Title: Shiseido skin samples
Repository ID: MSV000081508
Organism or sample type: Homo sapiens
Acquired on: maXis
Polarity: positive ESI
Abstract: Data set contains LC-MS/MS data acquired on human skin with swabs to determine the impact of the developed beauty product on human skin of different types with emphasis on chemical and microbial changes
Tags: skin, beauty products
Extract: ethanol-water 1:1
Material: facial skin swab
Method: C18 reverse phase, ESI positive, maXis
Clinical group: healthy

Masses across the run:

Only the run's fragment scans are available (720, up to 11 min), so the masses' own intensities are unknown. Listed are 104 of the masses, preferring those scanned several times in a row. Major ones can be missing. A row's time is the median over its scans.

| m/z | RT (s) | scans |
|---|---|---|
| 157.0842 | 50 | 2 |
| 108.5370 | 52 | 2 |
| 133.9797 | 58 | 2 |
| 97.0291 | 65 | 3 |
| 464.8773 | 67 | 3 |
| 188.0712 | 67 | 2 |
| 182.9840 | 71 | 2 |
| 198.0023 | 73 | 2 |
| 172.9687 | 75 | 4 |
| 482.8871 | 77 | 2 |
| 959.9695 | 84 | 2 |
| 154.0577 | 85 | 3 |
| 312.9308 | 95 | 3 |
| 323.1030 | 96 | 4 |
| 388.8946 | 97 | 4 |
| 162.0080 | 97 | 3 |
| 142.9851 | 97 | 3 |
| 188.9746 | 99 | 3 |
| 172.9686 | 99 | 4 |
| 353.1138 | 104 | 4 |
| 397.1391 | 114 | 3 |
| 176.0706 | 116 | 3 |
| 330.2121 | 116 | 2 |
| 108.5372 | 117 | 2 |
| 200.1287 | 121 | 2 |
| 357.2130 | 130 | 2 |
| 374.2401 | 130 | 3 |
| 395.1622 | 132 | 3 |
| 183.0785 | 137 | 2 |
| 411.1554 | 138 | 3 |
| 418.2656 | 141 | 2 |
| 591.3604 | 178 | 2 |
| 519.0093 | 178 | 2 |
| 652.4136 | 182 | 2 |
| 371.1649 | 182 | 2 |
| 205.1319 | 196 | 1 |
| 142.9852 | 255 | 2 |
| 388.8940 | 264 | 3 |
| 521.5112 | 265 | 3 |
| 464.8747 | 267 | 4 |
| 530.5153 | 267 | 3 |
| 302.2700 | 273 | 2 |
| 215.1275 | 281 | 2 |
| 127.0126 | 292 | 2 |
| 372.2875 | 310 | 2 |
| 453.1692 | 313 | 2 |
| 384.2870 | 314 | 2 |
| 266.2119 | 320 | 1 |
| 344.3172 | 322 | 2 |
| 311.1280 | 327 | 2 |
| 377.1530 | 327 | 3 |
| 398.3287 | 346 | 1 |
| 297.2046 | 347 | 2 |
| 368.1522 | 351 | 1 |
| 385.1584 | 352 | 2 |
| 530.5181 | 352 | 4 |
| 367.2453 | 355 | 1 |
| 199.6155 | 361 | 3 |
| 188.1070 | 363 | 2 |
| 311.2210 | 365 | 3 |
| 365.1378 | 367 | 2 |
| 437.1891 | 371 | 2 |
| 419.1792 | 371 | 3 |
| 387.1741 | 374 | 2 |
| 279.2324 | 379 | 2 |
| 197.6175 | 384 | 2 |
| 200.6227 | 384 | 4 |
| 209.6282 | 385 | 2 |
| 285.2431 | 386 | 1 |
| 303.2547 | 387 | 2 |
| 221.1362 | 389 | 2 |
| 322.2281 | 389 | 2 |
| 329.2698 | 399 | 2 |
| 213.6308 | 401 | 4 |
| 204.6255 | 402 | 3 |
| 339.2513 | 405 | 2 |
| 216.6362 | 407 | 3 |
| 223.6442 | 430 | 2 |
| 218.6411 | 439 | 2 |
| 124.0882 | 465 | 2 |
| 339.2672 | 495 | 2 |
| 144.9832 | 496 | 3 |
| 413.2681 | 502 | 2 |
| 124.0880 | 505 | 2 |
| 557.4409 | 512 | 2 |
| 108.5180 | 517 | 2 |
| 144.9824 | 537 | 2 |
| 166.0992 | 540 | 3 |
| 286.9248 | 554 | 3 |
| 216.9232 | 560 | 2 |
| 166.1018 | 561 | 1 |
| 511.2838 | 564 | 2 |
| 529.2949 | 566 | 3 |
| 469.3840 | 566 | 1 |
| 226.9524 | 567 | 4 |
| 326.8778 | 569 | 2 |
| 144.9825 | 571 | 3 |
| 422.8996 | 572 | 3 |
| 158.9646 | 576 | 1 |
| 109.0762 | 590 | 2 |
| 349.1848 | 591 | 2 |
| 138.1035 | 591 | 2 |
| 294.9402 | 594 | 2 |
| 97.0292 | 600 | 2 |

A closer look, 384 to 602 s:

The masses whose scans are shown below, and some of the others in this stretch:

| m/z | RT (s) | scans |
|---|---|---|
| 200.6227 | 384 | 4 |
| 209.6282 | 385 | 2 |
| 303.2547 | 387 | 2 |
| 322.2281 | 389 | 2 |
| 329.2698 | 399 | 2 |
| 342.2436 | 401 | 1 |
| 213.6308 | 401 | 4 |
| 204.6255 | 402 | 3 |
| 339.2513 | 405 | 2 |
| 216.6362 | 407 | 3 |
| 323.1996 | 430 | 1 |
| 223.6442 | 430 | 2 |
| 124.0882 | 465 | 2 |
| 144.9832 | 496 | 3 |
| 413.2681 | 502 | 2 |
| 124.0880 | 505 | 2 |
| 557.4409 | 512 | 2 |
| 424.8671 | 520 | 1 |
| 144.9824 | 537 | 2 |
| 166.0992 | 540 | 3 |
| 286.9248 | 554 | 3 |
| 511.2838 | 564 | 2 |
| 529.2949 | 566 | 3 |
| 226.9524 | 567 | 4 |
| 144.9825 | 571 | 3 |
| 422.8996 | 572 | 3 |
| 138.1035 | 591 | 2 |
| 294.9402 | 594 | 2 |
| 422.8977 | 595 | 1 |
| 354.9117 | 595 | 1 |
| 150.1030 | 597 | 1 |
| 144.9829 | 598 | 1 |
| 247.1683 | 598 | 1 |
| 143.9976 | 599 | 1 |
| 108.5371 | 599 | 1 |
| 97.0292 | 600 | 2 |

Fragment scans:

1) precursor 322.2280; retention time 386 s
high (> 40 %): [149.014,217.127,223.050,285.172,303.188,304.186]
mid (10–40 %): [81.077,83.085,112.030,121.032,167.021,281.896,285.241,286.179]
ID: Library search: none. Formula: undetermined.

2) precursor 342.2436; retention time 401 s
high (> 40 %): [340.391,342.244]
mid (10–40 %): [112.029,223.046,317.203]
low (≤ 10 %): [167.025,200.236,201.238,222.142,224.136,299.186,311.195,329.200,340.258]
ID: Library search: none. Formula: undetermined.

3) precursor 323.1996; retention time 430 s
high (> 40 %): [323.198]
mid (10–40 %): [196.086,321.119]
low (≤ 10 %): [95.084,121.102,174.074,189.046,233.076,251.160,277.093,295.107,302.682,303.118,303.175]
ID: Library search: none. Formula: undetermined.

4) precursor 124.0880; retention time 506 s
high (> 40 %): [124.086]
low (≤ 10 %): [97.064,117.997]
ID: C6H10N3+; most likely C6H9N3 as [M+H]+. No structure assigned. A better scan would help confirm this. Confidence 0.79.
Possible structures for C6H9N3 [M+H]+ (probability): 2-amino-4,6-dimethylpyrimidine, Cc1cc(C)nc(N)n1 (0.33) | 2,5-dimethylpyrimidin-4-amine, Cc1ncc(C)c(N)n1 (0.03) | not listed (0.64)

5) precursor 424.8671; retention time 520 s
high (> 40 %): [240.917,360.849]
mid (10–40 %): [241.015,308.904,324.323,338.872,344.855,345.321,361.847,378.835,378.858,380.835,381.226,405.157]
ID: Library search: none. Formula: undetermined. Neutral losses: CH2O2 to 378.858, CH2O2 + H2O to 360.849.

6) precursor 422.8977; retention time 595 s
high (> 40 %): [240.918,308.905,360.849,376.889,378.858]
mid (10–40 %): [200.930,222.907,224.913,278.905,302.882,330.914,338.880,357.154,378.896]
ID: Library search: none. Ranked ion formulas (unconfirmed): C11H8BrN2O7S2+ 0.09. Neutral losses: CH2O2 to 376.889.

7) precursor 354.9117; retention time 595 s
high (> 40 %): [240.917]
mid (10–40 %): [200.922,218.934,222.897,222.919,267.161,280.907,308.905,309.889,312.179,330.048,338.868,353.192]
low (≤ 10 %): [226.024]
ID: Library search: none. Formula: undetermined. Neutral losses: CH3NO to 309.889, CH2O2 to 308.905.

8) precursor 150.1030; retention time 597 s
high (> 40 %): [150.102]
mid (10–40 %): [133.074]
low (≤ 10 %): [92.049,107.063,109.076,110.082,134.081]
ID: C8H12N3+; most likely C8H11N3 as [M+H]+. No structure assigned.

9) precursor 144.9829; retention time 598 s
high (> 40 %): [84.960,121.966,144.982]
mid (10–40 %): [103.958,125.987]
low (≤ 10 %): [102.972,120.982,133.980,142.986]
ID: Probably not a sample metabolite as such: iron adduct ion, FeC3H7NO2+. A better scan would help confirm this. Confidence 0.95.

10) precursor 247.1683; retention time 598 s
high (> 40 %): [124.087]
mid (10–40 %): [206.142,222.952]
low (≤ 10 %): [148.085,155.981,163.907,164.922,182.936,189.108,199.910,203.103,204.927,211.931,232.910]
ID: Ion formula probably C12H19N6+. A better scan would help confirm this. Confidence 0.87.
Peak assignments: 206.142 C10H16N5+ (C2H3N lost) | 203.103 C9H11N6+ (C3H8 lost) | 148.085 C8H10N3+ (C4H9N3 lost) | 124.087 C6H10N3+ (C6H9N3 lost)

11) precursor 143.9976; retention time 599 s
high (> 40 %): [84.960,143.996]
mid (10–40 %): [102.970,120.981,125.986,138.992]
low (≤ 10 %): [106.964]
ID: Reads as inorganic or metal-containing ion. Confidence 0.80.

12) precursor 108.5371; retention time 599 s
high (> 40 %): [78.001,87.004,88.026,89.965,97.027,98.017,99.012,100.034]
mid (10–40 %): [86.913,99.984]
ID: Reads as inorganic or metal-containing ion. A better scan would help confirm this. Confidence 0.74.

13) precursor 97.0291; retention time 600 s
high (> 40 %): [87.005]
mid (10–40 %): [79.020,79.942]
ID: Ion formula probably C5H5O2+. Some main peaks are unassigned, so the spectrum may be mixed.

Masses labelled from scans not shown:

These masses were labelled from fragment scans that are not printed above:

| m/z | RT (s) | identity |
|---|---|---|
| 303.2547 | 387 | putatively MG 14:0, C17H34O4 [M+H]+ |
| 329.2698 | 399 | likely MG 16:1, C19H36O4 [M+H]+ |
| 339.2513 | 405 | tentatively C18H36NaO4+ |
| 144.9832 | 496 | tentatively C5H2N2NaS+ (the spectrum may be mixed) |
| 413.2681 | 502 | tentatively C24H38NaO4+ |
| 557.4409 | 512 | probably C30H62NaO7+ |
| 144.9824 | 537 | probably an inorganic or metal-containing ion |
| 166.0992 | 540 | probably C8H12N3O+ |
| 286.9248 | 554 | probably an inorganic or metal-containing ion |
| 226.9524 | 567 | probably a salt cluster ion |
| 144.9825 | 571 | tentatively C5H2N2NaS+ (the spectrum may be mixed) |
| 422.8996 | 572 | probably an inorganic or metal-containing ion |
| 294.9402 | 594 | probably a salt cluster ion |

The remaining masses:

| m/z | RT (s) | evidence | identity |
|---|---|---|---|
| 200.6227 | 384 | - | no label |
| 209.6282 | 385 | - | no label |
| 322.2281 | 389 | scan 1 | no label |
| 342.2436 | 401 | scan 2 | no label |
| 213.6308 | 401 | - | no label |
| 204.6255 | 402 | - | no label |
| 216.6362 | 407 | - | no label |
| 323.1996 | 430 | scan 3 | no label |
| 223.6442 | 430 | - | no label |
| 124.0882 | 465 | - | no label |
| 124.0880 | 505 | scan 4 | probably C6H9N3 [M+H]+ |
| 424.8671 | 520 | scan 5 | no label |
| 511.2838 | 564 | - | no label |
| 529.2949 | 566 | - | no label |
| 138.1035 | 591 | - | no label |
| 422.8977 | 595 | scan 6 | no label |
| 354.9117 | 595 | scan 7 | no label |
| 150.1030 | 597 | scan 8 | probably C8H11N3 [M+H]+ |
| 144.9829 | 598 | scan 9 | probably an iron adduct ion |
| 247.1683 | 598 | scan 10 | tentatively C12H19N6+ |
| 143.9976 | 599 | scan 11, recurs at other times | probably an inorganic or metal-containing ion (perhaps background, or a peak's tail) |
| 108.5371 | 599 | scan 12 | probably an inorganic or metal-containing ion |
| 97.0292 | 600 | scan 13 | tentatively C5H5O2+ (the spectrum may be mixed) |